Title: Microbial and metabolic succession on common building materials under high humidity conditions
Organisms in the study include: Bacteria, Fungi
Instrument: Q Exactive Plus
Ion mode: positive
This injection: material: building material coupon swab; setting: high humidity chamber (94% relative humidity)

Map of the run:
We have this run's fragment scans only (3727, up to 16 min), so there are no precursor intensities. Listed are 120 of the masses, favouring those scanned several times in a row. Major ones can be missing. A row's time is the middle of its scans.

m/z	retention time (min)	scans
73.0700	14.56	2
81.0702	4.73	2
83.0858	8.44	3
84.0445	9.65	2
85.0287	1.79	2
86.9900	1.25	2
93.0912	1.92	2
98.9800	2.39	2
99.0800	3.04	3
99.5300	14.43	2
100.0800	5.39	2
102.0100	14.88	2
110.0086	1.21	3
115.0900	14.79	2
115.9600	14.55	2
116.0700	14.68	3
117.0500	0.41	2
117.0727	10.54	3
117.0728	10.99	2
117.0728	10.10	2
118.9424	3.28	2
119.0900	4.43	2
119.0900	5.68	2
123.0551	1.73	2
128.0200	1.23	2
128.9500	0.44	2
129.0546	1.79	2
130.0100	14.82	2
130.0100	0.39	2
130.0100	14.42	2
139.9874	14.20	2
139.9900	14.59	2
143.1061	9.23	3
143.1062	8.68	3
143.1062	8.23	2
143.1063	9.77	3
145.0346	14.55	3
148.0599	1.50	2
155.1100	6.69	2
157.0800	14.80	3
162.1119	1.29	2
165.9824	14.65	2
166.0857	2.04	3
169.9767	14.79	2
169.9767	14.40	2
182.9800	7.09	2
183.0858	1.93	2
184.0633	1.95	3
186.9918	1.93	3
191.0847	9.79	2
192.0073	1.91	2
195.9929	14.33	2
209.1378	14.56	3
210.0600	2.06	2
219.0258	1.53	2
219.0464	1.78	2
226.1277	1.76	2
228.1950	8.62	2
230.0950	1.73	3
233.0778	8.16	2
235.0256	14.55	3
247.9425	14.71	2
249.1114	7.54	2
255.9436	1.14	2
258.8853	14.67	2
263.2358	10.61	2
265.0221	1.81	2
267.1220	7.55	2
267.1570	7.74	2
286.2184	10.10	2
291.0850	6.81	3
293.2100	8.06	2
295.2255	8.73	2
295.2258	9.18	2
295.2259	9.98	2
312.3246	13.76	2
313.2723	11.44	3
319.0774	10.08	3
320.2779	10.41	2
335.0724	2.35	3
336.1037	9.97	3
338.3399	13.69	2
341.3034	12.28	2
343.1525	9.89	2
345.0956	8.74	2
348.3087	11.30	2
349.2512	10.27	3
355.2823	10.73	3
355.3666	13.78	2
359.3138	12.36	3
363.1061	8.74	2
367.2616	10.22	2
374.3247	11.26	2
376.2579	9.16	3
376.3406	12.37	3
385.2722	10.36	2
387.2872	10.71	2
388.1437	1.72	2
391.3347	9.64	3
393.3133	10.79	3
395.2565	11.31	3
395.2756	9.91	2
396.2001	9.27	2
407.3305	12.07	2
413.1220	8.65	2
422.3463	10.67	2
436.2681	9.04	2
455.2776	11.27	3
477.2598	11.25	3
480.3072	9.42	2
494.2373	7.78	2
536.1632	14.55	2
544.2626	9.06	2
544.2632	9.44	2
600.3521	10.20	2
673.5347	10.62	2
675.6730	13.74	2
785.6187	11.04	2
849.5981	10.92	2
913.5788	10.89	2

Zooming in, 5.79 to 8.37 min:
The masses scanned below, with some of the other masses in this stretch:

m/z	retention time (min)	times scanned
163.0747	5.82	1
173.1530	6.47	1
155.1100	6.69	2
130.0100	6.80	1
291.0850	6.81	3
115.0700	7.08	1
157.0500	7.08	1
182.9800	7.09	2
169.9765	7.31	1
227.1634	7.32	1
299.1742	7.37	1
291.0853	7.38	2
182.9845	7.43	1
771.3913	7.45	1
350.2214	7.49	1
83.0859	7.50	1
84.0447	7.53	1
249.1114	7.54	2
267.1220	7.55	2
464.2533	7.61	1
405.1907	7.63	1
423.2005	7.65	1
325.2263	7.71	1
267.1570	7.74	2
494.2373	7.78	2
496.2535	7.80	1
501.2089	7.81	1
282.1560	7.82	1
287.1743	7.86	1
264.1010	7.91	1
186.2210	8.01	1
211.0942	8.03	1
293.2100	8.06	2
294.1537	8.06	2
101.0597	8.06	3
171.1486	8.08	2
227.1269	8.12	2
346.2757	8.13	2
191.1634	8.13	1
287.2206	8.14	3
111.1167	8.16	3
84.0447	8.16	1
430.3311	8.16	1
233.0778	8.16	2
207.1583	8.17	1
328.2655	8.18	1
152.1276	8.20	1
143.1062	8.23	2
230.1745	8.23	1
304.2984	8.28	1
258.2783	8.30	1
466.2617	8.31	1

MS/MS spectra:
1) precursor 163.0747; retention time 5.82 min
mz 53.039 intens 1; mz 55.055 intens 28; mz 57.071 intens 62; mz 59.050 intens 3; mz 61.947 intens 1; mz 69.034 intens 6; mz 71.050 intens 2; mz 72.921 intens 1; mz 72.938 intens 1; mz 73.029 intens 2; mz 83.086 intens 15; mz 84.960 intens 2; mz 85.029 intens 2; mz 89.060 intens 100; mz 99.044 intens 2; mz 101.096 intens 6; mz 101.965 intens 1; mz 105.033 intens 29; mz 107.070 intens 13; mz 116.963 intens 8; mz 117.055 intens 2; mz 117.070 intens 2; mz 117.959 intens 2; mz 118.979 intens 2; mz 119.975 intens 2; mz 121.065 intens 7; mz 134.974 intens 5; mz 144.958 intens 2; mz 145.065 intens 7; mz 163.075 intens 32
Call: Composition C10H11O2+; not identified further.

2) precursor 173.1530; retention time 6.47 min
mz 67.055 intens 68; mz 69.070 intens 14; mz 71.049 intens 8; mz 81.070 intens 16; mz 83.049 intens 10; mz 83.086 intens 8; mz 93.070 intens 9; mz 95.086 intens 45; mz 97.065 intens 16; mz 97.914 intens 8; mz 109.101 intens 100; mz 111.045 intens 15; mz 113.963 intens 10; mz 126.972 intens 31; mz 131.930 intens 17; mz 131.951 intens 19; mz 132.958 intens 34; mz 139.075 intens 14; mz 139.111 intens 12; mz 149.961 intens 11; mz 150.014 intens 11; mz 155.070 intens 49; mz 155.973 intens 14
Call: Ion C10H21O2+, likely [M+H]+ of C10H20O2; structure open. (p = 0.93).
Ranked candidates for C10H20O2 [M+H]+:
- Terpin, CC1(O)CCC(C(C)(C)O)CC1, p=0.07
- Capric acid, CCCCCCCCCC(=O)O, p=0.03
- other, p=0.90
Peak assignments:
- 139.111 C9H15O+
- 109.101 C8H13+
- 95.086 C7H11+
- 93.070 C7H9+
- 83.086 C6H11+
- 83.049 C5H7O+
- 81.070 C6H9+
- 71.049 C4H7O+
- 69.070 C5H9+
- 67.055 C5H7+

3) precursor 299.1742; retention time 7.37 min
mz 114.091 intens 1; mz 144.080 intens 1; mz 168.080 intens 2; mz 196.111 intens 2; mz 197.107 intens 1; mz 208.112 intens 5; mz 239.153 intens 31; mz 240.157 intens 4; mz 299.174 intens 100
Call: [M+H]+ of Roquefortine A (C18H22N2O2); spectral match. CC(=O)OC1C(C)CN(C)C2Cc3c[nH]c4cccc(c34)C12. Compound class: Ergoline and derivatives.
Peak assignments:
- 299.174 C18H23N2O2+ precursor
- 239.153 C16H19N2+ from *C1C(C)CN(C)C2Cc3c[nH]c4cccc(c34)C12
- 208.112 C15H14N+
- 196.111 C14H14N+
- 168.080 C12H10N+
- 144.080 C10H10N+

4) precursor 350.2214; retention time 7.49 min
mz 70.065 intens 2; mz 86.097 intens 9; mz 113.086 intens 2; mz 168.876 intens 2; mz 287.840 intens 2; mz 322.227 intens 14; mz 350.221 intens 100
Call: Ion formula probably C22H28N3O+. (p = 0.74).
Peak assignments:
- 350.221 C22H28N3O+ precursor
- 322.227 C21H28N3+
- 86.097 C5H12N+
- 70.065 C4H8N+

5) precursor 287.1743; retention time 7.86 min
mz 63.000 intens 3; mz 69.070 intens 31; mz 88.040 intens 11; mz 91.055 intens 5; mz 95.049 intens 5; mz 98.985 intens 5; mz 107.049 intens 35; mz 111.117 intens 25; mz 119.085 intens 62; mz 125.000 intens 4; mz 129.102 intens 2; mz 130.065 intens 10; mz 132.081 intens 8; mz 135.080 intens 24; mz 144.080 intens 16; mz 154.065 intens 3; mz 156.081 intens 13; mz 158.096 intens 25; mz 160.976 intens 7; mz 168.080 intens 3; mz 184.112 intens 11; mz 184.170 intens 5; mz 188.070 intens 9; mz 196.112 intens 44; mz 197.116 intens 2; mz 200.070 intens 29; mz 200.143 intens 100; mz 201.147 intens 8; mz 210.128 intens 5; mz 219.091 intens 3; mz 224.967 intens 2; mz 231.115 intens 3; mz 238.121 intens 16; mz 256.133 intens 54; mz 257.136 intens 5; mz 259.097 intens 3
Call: Ion C17H23N2O2+, likely [M+H]+ of C17H22N2O2; structure open. (p = 0.96).
Ranked candidates for C17H22N2O2 [M+H]+:
- CNC(Cc1c[nH]c2cccc(CC=C(C)C)c12)C(=O)O, p=0.27
- CC(C)=CCC12CC(C(=O)O)N(C)C1Nc1ccccc12 (in silico), p=0.05
- other, p=0.68
Peak assignments:
- 256.133 C16H18NO2+
- 238.121 C16H16NO+
- 210.128 C15H16N+
- 200.143 C14H18N+
- 200.070 C12H10NO2+
- 196.112 C14H14N+
- 188.070 C11H10NO2+
- 184.112 C13H14N+
- 158.096 C11H12N+
- 156.081 C11H10N+
- 144.080 C10H10N+
- 135.080 C9H11O+
- 132.081 C9H10N+
- 130.065 C9H8N+
- 119.085 C9H11+
- 111.117 C8H15+
- 107.049 C7H7O+
- 95.049 C6H7O+
- 91.055 C7H7+
- 88.040 C3H6NO2+
- 69.070 C5H9+

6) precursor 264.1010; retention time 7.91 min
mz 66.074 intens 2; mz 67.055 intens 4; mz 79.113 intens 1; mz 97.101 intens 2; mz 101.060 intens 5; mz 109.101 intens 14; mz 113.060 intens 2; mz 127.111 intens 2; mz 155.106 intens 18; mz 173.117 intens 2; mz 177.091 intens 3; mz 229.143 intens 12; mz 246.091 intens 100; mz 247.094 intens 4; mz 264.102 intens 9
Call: Ion C17H14NO2+, likely [M+H]+ of C17H13NO2; structure open. (p = 0.97).
Ranked candidates for C17H13NO2 [M+H]+:
- 2-(naphthalen-2-ylamino)benzoic acid, O=C(O)c1ccccc1Nc1ccc2ccccc2c1, p=0.27
- other, p=0.73
Peak assignments:
- 264.102 C17H14NO2+ precursor
- 246.091 C17H12NO+

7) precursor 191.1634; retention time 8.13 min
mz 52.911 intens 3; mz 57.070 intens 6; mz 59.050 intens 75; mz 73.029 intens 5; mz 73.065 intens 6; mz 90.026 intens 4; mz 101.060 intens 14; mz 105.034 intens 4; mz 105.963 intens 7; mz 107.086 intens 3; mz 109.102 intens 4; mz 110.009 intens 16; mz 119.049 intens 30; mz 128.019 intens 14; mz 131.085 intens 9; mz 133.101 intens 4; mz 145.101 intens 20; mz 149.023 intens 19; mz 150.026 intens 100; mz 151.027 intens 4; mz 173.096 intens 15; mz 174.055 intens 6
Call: Ion formula probably C10H23O3+. Much of the strong signal is not assigned to this ion.

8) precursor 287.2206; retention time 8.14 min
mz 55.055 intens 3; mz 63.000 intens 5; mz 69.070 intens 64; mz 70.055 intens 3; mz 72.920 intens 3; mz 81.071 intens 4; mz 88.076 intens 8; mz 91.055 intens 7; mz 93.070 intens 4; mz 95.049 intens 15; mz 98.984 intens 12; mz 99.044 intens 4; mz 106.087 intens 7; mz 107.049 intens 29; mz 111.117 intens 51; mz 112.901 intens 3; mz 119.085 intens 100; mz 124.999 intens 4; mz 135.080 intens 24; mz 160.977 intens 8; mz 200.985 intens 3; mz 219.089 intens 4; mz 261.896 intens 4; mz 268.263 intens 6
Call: [M+H]+ of C16H30O4, probably 2,2,4-Trimethyl-1,3-pentadienol diisobutyrate, CC(C)C(=O)OCC(C)(C)C(OC(=O)C(C)C)C(C)C. (p = 0.79). Likely class: Carboxylic acids and derivatives.
Ranked candidates for C16H30O4 [M+H]+:
- 2,2,4-Trimethyl-1,3-pentadienol diisobutyrate, CC(C)C(=O)OCC(C)(C)C(OC(=O)C(C)C)C(C)C, p=0.79
- other, p=0.21
Peak assignments:
- 135.080 C9H11O+
- 119.085 C9H11+
- 111.117 C8H15+
- 107.049 C7H7O+
- 99.044 C5H7O2+
- 95.049 C6H7O+
- 93.070 C7H9+
- 91.055 C7H7+
- 69.070 C5H9+

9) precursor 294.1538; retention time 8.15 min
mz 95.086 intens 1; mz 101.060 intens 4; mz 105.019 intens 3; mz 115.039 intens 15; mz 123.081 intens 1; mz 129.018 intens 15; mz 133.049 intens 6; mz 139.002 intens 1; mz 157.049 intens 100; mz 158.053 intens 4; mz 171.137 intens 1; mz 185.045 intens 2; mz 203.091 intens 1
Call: [M+NH4]+ of C12H20O7, probably Triethyl citrate, CCOC(=O)CC(O)(CC(=O)OCC)C(=O)OCC. (p = 0.87). Likely class: Carboxylic acids and derivatives.
Ranked candidates for C12H20O7 [M+NH4]+:
- Triethyl citrate, CCOC(=O)CC(O)(CC(=O)OCC)C(=O)OCC, p=0.87
- other, p=0.13
Peak assignments:
- 157.049 C7H9O4+
- 133.049 C5H9O4+
- 129.018 C5H5O4+
- 115.039 C5H7O3+

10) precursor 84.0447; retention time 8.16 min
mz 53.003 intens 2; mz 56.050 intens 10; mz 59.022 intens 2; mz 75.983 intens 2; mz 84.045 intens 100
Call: Ion formula probably C4H6NO+. A better scan would help confirm this. (p = 0.81).
Peak assignments:
- 84.045 C4H6NO+ precursor
- 56.050 C3H6N+
- 53.003 C3HO+

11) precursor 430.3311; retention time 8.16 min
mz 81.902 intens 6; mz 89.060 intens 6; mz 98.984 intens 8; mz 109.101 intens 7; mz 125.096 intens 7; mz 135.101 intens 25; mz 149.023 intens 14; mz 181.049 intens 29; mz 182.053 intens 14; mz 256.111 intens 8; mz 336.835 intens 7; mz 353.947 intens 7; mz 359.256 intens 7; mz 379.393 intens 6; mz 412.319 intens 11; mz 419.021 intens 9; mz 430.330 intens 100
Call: Small ions: 135.101 C6H15O3+, 109.101 C8H13+, 89.060 C4H9O2+. Often a marker: 89.060 (polyethylene glycol unit); isomers are possible.

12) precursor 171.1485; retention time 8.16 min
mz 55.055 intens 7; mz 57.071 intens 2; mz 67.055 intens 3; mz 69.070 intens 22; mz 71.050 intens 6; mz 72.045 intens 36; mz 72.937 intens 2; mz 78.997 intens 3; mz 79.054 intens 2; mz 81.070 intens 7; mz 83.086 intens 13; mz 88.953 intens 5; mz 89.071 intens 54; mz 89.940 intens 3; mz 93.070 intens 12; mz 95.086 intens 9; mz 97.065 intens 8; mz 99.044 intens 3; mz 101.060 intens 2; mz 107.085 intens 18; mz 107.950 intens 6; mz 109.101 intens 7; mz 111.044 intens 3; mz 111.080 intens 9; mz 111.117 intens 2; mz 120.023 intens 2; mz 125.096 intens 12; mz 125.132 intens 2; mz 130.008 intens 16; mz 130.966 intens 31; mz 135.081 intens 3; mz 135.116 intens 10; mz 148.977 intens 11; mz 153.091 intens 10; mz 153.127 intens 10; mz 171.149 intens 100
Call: Tentatively 3-Cyclohexyl-1,1-dimethylurea, CN(C)C(=O)NC1CCCCC1 or a related isomer (C9H18N2O, [M+H]+). (p = 0.53).
Ranked candidates for C9H18N2O [M+H]+:
- 3-Cyclohexyl-1,1-dimethylurea, CN(C)C(=O)NC1CCCCC1, p=0.40
- other, p=0.60
Peak assignments:
- 171.149 C9H19N2O+ precursor
- 125.096 C8H13O+
- 111.080 C7H11O+
- 109.101 C8H13+
- 107.085 C8H11+
- 97.065 C6H9O+
- 95.086 C7H11+
- 93.070 C7H9+
- 89.071 C3H9N2O+
- 83.086 C6H11+
- 81.070 C6H9+
- 72.045 C3H6NO+
- 71.050 C4H7O+
- 69.070 C5H9+
- 67.055 C5H7+
- 55.055 C4H7+

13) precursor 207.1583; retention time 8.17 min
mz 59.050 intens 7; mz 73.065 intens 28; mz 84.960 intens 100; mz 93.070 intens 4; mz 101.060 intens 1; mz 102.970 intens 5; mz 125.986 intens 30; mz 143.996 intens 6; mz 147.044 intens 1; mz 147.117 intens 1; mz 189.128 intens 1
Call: Ion C10H23O4+, likely [M+H]+ of C10H22O4; structure open. Much of the strong signal is not assigned to this ion.

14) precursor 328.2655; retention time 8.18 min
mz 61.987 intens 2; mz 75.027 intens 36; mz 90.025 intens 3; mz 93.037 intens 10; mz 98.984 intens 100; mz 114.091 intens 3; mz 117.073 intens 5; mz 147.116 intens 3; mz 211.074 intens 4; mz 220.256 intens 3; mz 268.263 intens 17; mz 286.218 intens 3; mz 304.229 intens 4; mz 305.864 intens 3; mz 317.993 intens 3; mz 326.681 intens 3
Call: Ion formula probably C19H38NOS+. Another ion of the same compound would help confirm this. Much of the strong signal is not assigned to this ion.

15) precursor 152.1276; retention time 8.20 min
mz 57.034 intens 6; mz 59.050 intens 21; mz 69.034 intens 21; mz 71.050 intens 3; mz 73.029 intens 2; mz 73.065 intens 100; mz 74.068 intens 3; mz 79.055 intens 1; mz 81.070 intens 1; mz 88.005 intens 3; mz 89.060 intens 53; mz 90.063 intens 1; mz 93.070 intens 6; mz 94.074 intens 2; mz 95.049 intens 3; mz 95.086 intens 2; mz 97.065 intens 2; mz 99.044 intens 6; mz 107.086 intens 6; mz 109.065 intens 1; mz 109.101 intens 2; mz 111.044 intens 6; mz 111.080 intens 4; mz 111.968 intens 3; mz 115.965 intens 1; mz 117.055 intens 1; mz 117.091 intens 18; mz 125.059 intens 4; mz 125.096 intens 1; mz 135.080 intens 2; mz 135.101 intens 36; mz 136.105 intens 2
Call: [M+NH4]+ of C6H14O3, probably 2-(2-Ethoxyethoxy)ethanol, CCOCCOCCO. (p = 0.77). Likely class: Organooxygen compounds.
Ranked candidates for C6H14O3 [M+NH4]+:
- 2-(2-Ethoxyethoxy)ethanol, CCOCCOCCO, p=0.77
- other, p=0.23
Peak assignments:
- 135.101 C6H15O3+
- 117.091 C6H13O2+
- 89.060 C4H9O2+
- 73.065 C4H9O+ from *CCOCC
- 69.034 C4H5O+
- 59.050 C3H7O+
- 57.034 C3H5O+

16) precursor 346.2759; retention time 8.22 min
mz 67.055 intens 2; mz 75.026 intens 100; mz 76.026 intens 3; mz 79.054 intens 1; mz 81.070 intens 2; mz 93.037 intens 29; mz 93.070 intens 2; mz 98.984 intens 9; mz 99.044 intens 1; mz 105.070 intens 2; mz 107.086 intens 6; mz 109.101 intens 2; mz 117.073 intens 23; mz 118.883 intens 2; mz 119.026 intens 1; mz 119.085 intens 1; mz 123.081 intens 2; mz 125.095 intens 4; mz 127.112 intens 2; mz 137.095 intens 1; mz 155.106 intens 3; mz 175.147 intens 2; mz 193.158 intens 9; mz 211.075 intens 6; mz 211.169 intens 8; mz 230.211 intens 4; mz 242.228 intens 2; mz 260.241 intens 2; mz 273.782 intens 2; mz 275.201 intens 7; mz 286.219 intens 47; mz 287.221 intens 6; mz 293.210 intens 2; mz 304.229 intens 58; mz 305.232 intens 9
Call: Ion formula probably C19H40NO2S+. A better scan would help confirm this. (p = 0.68).
Peak assignments:
- 304.229 C16H34NO2S+
- 286.219 C16H32NOS+
- 211.169 C13H23O2+
- 117.073 C6H13S+
- 107.086 C8H11+
- 93.037 C3H9OS+
- 75.026 C3H7S+

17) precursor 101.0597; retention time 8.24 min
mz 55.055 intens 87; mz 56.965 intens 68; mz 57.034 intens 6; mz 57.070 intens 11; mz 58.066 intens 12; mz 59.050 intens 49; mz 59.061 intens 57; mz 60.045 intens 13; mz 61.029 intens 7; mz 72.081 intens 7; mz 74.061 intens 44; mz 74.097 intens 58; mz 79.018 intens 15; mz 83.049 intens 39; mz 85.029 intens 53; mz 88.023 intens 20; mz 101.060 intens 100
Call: Composition C5H9O2+; not identified further. May be an in-source fragment.

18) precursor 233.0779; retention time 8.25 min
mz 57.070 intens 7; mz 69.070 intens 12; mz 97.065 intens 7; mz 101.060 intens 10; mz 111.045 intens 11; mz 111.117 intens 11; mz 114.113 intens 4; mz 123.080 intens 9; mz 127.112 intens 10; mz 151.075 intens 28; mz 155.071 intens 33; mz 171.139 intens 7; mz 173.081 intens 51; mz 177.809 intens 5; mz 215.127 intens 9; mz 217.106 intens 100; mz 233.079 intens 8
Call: Ion C11H14NaO4+, likely [M+Na]+ of C11H14O4; structure open. Another ion of the same compound would help confirm this. (p = 0.87).
Peak assignments:
- 233.079 C11H14NaO4+ precursor
- 173.081 C8H13O4+
- 155.071 C8H11O3+
- 151.075 C9H11O2+
- 123.080 C8H11O+
- 111.045 C6H7O2+
- 101.060 C5H9O2+
- 97.065 C6H9O+
- 69.070 C5H9+
- 57.070 C4H9+

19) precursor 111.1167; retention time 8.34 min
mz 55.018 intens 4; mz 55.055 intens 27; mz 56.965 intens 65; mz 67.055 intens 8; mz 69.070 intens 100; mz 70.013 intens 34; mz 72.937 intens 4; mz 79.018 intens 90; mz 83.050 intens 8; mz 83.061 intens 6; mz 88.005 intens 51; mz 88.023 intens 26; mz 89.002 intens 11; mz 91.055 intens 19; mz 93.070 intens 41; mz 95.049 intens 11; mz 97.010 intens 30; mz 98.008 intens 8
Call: Composition C8H15+; not identified further. A better scan would help confirm this. Much of the strong signal is not assigned to this ion.

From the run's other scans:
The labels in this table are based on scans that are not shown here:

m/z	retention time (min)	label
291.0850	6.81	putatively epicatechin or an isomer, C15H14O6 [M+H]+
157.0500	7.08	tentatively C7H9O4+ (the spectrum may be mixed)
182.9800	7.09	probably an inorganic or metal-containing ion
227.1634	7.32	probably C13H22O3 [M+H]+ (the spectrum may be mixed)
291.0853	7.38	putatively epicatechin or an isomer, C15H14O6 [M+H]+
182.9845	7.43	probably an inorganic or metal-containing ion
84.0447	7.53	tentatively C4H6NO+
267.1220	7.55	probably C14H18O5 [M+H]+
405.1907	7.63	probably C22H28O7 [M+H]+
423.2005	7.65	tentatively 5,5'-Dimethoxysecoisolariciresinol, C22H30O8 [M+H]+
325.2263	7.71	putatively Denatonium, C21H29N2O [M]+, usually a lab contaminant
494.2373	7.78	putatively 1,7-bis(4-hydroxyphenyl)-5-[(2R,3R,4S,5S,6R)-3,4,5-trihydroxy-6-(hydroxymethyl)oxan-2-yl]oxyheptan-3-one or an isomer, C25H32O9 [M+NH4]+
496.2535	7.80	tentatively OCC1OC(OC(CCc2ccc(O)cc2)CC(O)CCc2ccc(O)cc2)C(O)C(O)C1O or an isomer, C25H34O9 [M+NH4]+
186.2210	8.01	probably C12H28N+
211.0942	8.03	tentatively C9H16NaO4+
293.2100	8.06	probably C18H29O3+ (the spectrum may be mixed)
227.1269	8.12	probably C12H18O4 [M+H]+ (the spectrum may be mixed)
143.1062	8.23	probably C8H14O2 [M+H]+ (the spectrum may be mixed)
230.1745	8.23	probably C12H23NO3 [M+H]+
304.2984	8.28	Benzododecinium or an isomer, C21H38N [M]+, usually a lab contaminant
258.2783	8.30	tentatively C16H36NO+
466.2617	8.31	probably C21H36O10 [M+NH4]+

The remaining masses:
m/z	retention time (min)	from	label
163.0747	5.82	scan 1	probably C10H11O2+
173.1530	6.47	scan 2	probably C10H20O2 [M+H]+
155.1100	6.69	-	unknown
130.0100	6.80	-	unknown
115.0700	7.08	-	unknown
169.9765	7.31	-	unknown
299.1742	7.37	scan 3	putatively Roquefortine A, C18H22N2O2 [M+H]+
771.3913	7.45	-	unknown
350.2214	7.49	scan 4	tentatively C22H28N3O+
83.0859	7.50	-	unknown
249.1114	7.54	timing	probably [M+H-H2O]+ of the molecule that gives 267.1220 (C14H18O5)
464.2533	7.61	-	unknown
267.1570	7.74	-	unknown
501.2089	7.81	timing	probably [M+Na]+ of the molecule that gives 496.2535 (C25H34O9)
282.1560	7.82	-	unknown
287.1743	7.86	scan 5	probably C17H22N2O2 [M+H]+
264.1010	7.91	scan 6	probably C17H13NO2 [M+H]+
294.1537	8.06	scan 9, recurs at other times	likely Triethyl citrate, C12H20O7 [M+NH4]+, usually a lab contaminant (perhaps background, or a peak's tail)
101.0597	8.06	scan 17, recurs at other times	probably C5H9O2+ (perhaps background, or a peak's tail)
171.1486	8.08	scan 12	tentatively 3-Cyclohexyl-1,1-dimethylurea or an isomer, C9H18N2O [M+H]+
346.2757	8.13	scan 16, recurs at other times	tentatively C19H40NO2S+ (perhaps background, or a peak's tail)
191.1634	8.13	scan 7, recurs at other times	tentatively C10H23O3+ (the spectrum may be mixed) (perhaps background, or a peak's tail)
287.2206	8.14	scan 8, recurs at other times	likely 2,2,4-Trimethyl-1,3-pentadienol diisobutyrate, C16H30O4 [M+H]+, usually a lab contaminant (perhaps background, or a peak's tail)
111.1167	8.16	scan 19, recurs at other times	probably C8H15+ (the spectrum may be mixed) (perhaps background, or a peak's tail)
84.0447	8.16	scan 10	tentatively C4H6NO+
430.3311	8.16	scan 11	unknown
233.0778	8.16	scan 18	probably C11H14O4 [M+Na]+
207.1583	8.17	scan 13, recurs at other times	probably C10H22O4 [M+H]+ (the spectrum may be mixed) (perhaps background, or a peak's tail)
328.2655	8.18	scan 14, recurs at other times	tentatively C19H38NOS+ (the spectrum may be mixed) (perhaps background, or a peak's tail)
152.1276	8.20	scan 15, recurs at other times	likely 2-(2-Ethoxyethoxy)ethanol, C6H14O3 [M+NH4]+, usually a lab contaminant (perhaps background, or a peak's tail)

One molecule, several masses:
- At 7.55 min, 2 masses probably come from one molecule, C14H18O5: 267.1220 [M+H]+ and 249.1114 [M+H-H2O]+.
- At 7.80 min, 2 masses probably come from one molecule, tentatively OCC1OC(OC(CCc2ccc(O)cc2)CC(O)CCc2ccc(O)cc2)C(O)C(O)C1O or an isomer (C25H34O9): 496.2535 [M+NH4]+ and 501.2089 [M+Na]+.